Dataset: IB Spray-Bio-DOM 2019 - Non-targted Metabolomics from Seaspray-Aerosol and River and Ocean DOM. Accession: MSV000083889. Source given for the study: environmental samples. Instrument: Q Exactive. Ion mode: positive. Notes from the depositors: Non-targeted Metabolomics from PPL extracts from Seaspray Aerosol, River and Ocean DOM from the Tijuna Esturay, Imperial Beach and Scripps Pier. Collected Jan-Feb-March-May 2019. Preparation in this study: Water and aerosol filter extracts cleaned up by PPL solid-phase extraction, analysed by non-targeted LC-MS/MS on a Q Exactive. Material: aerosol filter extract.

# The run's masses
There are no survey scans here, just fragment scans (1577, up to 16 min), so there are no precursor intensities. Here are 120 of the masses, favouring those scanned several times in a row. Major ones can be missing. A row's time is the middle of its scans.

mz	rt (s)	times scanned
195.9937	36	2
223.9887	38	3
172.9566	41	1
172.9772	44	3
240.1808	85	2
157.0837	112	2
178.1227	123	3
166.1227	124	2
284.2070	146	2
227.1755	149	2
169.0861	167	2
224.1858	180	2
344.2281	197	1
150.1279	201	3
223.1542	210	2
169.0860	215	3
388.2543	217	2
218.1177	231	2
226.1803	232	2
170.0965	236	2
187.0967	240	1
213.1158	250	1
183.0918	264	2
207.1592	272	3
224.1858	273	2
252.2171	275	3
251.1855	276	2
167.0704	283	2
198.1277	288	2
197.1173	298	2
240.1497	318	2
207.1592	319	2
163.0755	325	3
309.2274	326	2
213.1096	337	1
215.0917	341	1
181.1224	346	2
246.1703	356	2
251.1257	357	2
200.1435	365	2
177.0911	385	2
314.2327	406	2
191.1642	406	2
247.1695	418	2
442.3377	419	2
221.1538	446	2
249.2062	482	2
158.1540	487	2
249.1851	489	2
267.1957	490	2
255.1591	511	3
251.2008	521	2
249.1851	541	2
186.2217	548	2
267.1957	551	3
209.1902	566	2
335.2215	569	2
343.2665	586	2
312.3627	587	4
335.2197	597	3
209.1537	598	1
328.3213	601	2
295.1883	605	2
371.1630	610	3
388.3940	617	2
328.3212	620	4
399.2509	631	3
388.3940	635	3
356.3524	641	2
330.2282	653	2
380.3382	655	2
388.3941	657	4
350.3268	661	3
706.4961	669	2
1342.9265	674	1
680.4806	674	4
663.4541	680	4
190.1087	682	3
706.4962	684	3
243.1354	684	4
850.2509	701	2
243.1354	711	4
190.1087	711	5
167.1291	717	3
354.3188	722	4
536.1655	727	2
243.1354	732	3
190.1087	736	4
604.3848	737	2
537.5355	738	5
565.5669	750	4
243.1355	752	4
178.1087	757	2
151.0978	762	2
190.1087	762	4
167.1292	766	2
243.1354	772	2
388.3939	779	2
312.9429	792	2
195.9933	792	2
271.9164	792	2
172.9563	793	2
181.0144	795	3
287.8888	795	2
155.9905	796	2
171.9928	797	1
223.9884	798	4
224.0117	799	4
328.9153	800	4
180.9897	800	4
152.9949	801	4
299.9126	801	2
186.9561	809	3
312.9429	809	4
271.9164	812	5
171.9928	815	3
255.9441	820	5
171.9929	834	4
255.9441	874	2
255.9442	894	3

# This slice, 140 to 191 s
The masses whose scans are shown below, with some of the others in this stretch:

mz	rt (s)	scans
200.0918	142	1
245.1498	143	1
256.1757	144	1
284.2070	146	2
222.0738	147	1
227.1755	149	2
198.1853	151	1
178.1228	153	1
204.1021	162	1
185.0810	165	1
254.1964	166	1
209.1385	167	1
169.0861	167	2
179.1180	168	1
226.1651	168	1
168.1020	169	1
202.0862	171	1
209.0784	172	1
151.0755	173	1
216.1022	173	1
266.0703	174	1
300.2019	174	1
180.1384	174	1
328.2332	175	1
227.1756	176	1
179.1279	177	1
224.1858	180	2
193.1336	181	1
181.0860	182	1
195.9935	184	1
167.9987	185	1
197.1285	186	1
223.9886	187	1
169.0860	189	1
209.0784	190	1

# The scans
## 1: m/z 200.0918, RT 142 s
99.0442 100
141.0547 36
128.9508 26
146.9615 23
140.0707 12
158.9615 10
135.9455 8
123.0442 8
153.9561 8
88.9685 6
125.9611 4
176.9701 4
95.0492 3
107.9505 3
Tentative composition C9H14NO4+. Another ion of the same compound would help confirm this.
Assigned peaks:
99.0442 C5H7O2+
123.0442 C7H7O2+ (C2H7NO2 lost)
141.0547 C7H9O3+ (C2H5NO lost)

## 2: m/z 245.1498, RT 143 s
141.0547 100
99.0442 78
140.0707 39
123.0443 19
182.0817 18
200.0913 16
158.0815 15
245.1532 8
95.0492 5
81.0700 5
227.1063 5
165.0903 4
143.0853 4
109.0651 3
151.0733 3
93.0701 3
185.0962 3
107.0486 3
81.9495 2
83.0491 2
Composition C11H21N2O4+; not identified further.
Assigned peaks:
81.0700 C6H9+
95.0492 C6H7O+
99.0442 C5H7O2+
123.0443 C7H7O2+
140.0707 C7H10NO2+
141.0547 C7H9O3+
158.0815 C7H12NO3+ (C4H9NO lost)
165.0903 C10H13O2+
182.0817 C9H12NO3+
200.0913 C9H14NO4+ (C2H7N lost)

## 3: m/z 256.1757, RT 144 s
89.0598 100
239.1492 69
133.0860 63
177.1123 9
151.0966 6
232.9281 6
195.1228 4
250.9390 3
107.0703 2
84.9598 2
Best structure, with high confidence: pentaethylene glycol, OCCOCCOCCOCCOCCO (C10H22O6, [M+NH4]+). Likely class: Organooxygen compounds.
Assigned peaks:
89.0598 C4H9O2+
133.0860 C6H13O3+
151.0966 C6H15O4+
177.1123 C8H17O4+
195.1228 C8H19O5+ (C2H7NO lost)
239.1492 C10H23O6+ (NH3 lost)
Structure candidates for C10H22O6 [M+NH4]+, most likely first:
pentaethylene glycol, OCCOCCOCCOCCOCCO, p=91%
other, p=9%

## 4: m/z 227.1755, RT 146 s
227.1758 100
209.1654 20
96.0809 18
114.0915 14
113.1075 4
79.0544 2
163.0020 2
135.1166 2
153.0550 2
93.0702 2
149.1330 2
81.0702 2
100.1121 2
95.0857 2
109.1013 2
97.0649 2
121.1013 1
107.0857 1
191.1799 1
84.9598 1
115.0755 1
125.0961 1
Composition C12H23N2O2+; not identified further.
Assigned peaks:
79.0544 C6H7+
81.0702 C6H9+
93.0702 C7H9+
95.0857 C7H11+
96.0809 C6H10N+
97.0649 C6H9O+
100.1121 C6H14N+
107.0857 C8H11+
109.1013 C8H13+
113.1075 C6H13N2+
114.0915 C6H12NO+
115.0755 C6H11O2+
121.1013 C9H13+
125.0961 C8H13O+
135.1166 C10H15+ (C2H8N2O2 lost)
149.1330 C11H17+ (CH6N2O2 lost)
209.1654 C12H21N2O+ (H2O lost)
227.1758 precursor

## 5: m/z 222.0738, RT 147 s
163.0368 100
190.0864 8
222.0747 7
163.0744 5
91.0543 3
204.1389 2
Tentative composition C9H13NNaO4+.
Assigned peaks:
163.0368 C7H8NaO3+ (C2H5NO lost)
222.0747 precursor

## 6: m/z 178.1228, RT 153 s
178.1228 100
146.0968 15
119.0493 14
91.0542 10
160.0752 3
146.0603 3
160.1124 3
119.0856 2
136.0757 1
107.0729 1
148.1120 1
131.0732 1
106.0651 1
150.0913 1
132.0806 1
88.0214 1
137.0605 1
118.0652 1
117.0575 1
Likely formula C11H15NO ([M+H]+, ion C11H16NO+).
Assigned peaks:
91.0542 C7H7+ (C4H9NO lost)
106.0651 C7H8N+ (C4H8O lost)
119.0493 C8H7O+ (C3H9N lost)
119.0856 C9H11+ (C2H5NO lost)
132.0806 C9H10N+ (C2H6O lost)
136.0757 C8H10NO+ (C3H6 lost)
146.0968 C10H12N+ (CH4O lost)
148.1120 C10H14N+ (CH2O lost)
150.0913 C9H12NO+ (C2H4 lost)
160.1124 C11H14N+ (H2O lost)
178.1228 precursor

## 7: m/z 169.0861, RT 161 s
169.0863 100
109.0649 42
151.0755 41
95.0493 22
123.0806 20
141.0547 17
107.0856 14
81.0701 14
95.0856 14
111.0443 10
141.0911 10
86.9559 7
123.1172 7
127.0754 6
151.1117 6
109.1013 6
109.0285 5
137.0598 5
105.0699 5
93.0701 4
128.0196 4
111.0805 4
Composition C9H13O3+; not identified further.
Assigned peaks:
81.0701 C6H9+ (C3H4O3 lost)
93.0701 C7H9+ (C2H4O3 lost)
95.0493 C6H7O+ (C3H6O2 lost)
95.0856 C7H11+ (C2H2O3 lost)
105.0699 C8H9+ (CH2O2 + H2O lost)
107.0856 C8H11+ (CH2O3 lost)
109.0285 C6H5O2+ (C3H8O lost)
109.0649 C7H9O+ (C2H4O2 lost)
111.0443 C6H7O2+ (C3H6O lost)
111.0805 C7H11O+ (C2H2O2 lost)
123.0806 C8H11O+ (CH2O2 lost)
127.0754 C7H11O2+ (C2H2O lost)
137.0598 C8H9O2+ (CH4O lost)
141.0547 C7H9O3+ (C2H4 lost)
141.0911 C8H13O2+ (CO lost)
151.0755 C9H11O2+ (H2O lost)
169.0863 precursor
Structure candidates for C9H12O3 [M+H]+, most likely first:
3-methyl-2-(3-oxobutyl)-2H-furan-5-one, CC(=O)CCC1OC(=O)C=C1C, p=16%
Epoxyoxophorone, CC1(C)CC(=O)C2OC2(C)C1=O, p=4%
2-(3-oxobutyl)cyclopentane-1,3-dione, CC(=O)CCC1C(=O)CCC1=O, p=3%
CC(=O)CCC1=C(C)COC1=O (in silico), p=3%
other, p=74%

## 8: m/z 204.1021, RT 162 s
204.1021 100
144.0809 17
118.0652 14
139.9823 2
Likely formula C12H13NO2 ([M+H]+, ion C12H14NO2+).
Assigned peaks:
118.0652 C8H8N+ (C4H6O2 lost)
144.0809 C10H10N+ (C2H4O2 lost)
204.1021 precursor

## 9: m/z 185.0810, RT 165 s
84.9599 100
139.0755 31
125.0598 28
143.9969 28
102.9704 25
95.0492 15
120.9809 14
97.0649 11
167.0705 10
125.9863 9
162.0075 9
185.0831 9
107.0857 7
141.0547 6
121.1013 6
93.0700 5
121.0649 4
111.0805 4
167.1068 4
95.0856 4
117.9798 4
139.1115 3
Likely formula C9H12O4 ([M+H]+, ion C9H13O4+). Some main peaks are unassigned, so the spectrum may be mixed.

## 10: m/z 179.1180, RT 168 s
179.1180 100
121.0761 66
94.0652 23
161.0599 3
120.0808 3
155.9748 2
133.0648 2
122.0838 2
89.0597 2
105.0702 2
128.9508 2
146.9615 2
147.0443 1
Composition C10H15N2O+; not identified further.
Assigned peaks:
94.0652 C6H8N+ (C4H7NO lost)
120.0808 C8H10N+ (C2H5NO lost)
121.0761 C7H9N2+ (C3H6O lost)
179.1180 precursor

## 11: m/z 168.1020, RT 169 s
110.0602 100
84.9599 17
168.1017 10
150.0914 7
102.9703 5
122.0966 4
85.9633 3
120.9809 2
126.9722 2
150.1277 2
Likely formula C9H13NO2 ([M+H]+, ion C9H14NO2+).
Assigned peaks:
110.0602 C6H8NO+ (C3H6O lost)
150.0914 C9H12NO+ (H2O lost)
168.1017 precursor

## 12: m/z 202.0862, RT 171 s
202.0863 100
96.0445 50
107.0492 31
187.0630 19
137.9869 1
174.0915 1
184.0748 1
Tentative composition C12H12NO2+.
Assigned peaks:
96.0445 C5H6NO+
107.0492 C7H7O+ (C5H5NO lost)
187.0630 C11H9NO2+•
202.0863 precursor

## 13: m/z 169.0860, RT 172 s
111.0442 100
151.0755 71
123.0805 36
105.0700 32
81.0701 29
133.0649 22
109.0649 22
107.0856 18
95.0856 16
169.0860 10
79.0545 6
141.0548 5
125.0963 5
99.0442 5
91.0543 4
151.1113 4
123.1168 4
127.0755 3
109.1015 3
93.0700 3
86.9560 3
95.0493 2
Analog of Terrein (CC=CC1=CC(=O)C(O)C1O); mass difference +14.0157, +CH2. That gives C9H12O3 ([M+H]+). The formula is firmer than the structure.
Assigned peaks:
79.0545 C6H7+ (C3H6O3 lost)
81.0701 C6H9+ (C3H4O3 lost)
91.0543 C7H7+ (C2H6O3 lost)
93.0700 C7H9+ (C2H4O3 lost)
95.0493 C6H7O+ (C3H6O2 lost)
95.0856 C7H11+ (C2H2O3 lost)
105.0700 C8H9+ (CH2O2 + H2O lost)
107.0856 C8H11+ (CH2O3 lost)
109.0649 C7H9O+ (C2H4O2 lost)
111.0442 C6H7O2+ (C3H6O lost)
123.0805 C8H11O+ (CH2O2 lost)
127.0755 C7H11O2+ (C2H2O lost)
133.0649 C9H9O+ (2 H2O lost)
151.0755 C9H11O2+ (H2O lost)
169.0860 precursor

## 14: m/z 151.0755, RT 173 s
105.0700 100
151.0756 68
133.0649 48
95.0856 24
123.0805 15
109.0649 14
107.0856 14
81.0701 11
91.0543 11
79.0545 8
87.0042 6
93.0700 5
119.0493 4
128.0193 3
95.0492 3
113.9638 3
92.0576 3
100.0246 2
Composition C9H11O2+; not identified further.
Assigned peaks:
79.0545 C6H7+ (C3H4O2 lost)
81.0701 C6H9+ (C3H2O2 lost)
91.0543 C7H7+ (C2H4O2 lost)
93.0700 C7H9+ (C2H2O2 lost)
95.0856 C7H11+ (C2O2 lost)
105.0700 C8H9+ (CH2O2 lost)
107.0856 C8H11+ (CO2 lost)
109.0649 C7H9O+ (C2H2O lost)
119.0493 C8H7O+ (CH4O lost)
123.0805 C8H11O+ (CO lost)
133.0649 C9H9O+ (H2O lost)
151.0756 precursor

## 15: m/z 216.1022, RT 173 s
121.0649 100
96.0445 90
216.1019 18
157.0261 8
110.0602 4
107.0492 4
Likely formula C13H13NO2 ([M+H]+, ion C13H14NO2+).
Assigned peaks:
96.0445 C5H6NO+
110.0602 C6H8NO+
121.0649 C8H9O+ (C5H5NO lost)
216.1019 precursor

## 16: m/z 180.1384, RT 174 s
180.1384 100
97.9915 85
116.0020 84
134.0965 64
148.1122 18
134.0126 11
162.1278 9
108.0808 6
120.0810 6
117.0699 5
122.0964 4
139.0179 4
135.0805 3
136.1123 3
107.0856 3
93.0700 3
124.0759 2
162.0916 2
Composition C11H18NO+; not identified further. A better scan would help confirm this.

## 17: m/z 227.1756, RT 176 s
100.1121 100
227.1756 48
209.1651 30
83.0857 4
Composition C12H23N2O2+; not identified further.
Assigned peaks:
83.0857 C6H11+
100.1121 C6H14N+
209.1651 C12H21N2O+ (H2O lost)
227.1756 precursor

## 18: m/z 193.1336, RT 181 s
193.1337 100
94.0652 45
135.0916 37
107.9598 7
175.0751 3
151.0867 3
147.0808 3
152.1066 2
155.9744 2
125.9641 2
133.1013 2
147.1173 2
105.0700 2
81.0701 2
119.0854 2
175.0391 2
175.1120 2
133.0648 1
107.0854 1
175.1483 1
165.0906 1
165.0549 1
Likely formula C11H16N2O ([M+H]+, ion C11H17N2O+).
Assigned peaks:
94.0652 C6H8N+ (C5H9NO lost)
105.0700 C8H9+ (C3H8N2O lost)
133.1013 C10H13+ (CH4N2O lost)
135.0916 C8H11N2+ (C3H6O lost)
147.0808 C10H11O+ (CH6N2 lost)
151.0867 C8H11N2O+ (C3H6 lost)
152.1066 C9H14NO+ (C2H3N lost)
193.1337 precursor
Structure candidates for C11H16N2O [M+H]+, most likely first:
4-(2,4,6-trimethylpyrimidin-5-yl)butan-2-one, CC(=O)CCc1c(C)nc(C)nc1C, p=18%
2,3,5-trimethyl-6-(prop-2-enoxymethyl)pyrazine, C=CCOCc1nc(C)c(C)nc1C, p=6%
other, p=76%

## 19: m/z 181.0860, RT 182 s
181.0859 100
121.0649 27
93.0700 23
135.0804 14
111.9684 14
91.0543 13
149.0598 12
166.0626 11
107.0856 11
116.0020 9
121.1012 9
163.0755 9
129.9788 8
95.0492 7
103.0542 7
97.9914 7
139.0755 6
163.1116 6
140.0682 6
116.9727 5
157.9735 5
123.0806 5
Composition C10H13O3+; not identified further.
Assigned peaks:
91.0543 C7H7+ (C3H6O3 lost)
93.0700 C7H9+ (C3H4O3 lost)
95.0492 C6H7O+ (C4H6O2 lost)
103.0542 C8H7+ (C2H6O3 lost)
107.0856 C8H11+ (C2H2O3 lost)
121.0649 C8H9O+ (C2H4O2 lost)
123.0806 C8H11O+ (C2H2O2 lost)
135.0804 C9H11O+ (CH2O2 lost)
139.0755 C8H11O2+ (C2H2O lost)
149.0598 C9H9O2+ (CH4O lost)
163.0755 C10H11O2+ (H2O lost)
166.0626 C9H10O3+•
181.0859 precursor

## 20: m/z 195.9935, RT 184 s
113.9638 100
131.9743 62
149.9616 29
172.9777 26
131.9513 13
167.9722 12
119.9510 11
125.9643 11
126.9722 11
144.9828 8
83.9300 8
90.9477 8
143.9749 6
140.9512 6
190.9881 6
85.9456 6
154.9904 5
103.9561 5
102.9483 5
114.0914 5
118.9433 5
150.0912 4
Likely inorganic or metal-containing ion.

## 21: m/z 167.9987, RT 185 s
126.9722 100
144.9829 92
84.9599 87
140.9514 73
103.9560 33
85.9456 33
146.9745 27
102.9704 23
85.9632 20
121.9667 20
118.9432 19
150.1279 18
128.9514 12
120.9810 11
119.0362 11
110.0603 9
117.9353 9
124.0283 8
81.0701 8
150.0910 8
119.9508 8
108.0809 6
Likely inorganic or metal-containing ion.

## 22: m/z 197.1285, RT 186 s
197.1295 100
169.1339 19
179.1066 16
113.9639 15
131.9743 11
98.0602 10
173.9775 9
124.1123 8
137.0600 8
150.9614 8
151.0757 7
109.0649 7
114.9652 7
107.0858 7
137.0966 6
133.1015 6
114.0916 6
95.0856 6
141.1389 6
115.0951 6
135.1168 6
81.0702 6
Tentative composition C10H17N2O2+. A better scan would help confirm this.
Assigned peaks:
81.0702 C6H9+
95.0856 C7H11+
98.0602 C5H8NO+ (C5H9NO lost)
107.0858 C8H11+ (C2H6N2O2 lost)
109.0649 C7H9O+ (C3H8N2O lost)
114.0916 C6H12NO+ (C4H5NO lost)
124.1123 C8H14N+ (C2H3NO2 lost)
137.0600 C8H9O2+ (C2H8N2 lost)
137.0966 C9H13O+ (CH4N2O lost)
141.1389 C8H17N2+ (C2O2 lost)
151.0757 C9H11O2+ (CH6N2 lost)
169.1339 C9H17N2O+ (CO lost)
197.1295 precursor

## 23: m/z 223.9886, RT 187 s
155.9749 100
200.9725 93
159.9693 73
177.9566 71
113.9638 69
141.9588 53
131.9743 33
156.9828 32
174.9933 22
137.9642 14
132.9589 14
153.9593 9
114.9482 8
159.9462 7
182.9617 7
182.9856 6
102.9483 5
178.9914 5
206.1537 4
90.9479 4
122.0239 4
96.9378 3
Likely inorganic or metal-containing ion.

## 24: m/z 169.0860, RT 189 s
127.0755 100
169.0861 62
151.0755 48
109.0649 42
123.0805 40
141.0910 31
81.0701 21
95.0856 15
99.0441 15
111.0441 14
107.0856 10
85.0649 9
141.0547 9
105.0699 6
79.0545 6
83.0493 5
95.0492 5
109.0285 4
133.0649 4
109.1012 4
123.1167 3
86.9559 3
Composition C9H13O3+; not identified further.
Assigned peaks:
79.0545 C6H7+ (C3H6O3 lost)
81.0701 C6H9+ (C3H4O3 lost)
83.0493 C5H7O+ (C4H6O2 lost)
85.0649 C5H9O+ (C4H4O2 lost)
95.0492 C6H7O+ (C3H6O2 lost)
95.0856 C7H11+ (C2H2O3 lost)
99.0441 C5H7O2+ (C4H6O lost)
105.0699 C8H9+ (CH2O2 + H2O lost)
107.0856 C8H11+ (CH2O3 lost)
109.0285 C6H5O2+ (C3H8O lost)
109.0649 C7H9O+ (C2H4O2 lost)
111.0441 C6H7O2+ (C3H6O lost)
123.0805 C8H11O+ (CH2O2 lost)
127.0755 C7H11O2+ (C2H2O lost)
133.0649 C9H9O+ (2 H2O lost)
141.0547 C7H9O3+ (C2H4 lost)
141.0910 C8H13O2+ (CO lost)
151.0755 C9H11O2+ (H2O lost)
169.0861 precursor

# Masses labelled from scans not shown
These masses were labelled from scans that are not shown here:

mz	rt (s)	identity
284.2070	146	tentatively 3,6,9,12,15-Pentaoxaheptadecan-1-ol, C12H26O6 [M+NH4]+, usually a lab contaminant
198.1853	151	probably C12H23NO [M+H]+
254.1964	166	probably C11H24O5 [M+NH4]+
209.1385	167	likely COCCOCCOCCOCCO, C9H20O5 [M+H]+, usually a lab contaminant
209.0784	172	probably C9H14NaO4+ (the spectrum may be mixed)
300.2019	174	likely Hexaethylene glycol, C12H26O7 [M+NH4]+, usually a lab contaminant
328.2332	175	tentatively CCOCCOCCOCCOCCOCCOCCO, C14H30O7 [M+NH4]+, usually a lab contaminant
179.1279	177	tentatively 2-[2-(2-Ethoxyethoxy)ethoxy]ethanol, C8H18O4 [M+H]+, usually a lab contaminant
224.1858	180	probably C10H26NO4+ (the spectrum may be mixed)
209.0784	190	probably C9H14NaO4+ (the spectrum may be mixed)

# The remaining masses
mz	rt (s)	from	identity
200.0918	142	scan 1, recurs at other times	tentatively C9H14NO4+ (perhaps background, or a peak's tail)
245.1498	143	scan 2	C11H21N2O4+
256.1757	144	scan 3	pentaethylene glycol, C10H22O6 [M+NH4]+, usually a lab contaminant
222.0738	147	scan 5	tentatively C9H13NNaO4+
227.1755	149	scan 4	C12H23N2O2+
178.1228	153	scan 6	probably C11H15NO [M+H]+
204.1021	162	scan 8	probably C12H13NO2 [M+H]+
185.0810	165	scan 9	probably C9H12O4 [M+H]+ (the spectrum may be mixed)
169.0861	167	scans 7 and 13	probably C9H12O3 [M+H]+
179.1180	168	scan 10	C10H15N2O+
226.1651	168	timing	probably [M+NH4]+ of the molecule that gives 209.1385 (likely COCCOCCOCCOCCO), usually a lab contaminant
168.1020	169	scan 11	probably C9H13NO2 [M+H]+
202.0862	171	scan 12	tentatively C12H12NO2+
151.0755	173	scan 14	C9H11O2+
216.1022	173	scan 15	probably C13H13NO2 [M+H]+
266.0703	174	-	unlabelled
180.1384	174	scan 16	probably C11H18NO+
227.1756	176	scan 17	C12H23N2O2+
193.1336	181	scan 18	probably C11H16N2O [M+H]+
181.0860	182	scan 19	C10H13O3+
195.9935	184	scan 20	probably an inorganic or metal-containing ion
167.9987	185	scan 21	probably an inorganic or metal-containing ion
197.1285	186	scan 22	tentatively C10H17N2O2+
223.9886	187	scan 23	probably an inorganic or metal-containing ion
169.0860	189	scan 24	C9H13O3+

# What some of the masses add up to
- At 167 s, 2 masses probably come from one molecule, likely COCCOCCOCCOCCO (C9H20O5), usually a lab contaminant: 209.1385 [M+H]+ and 226.1651 [M+NH4]+.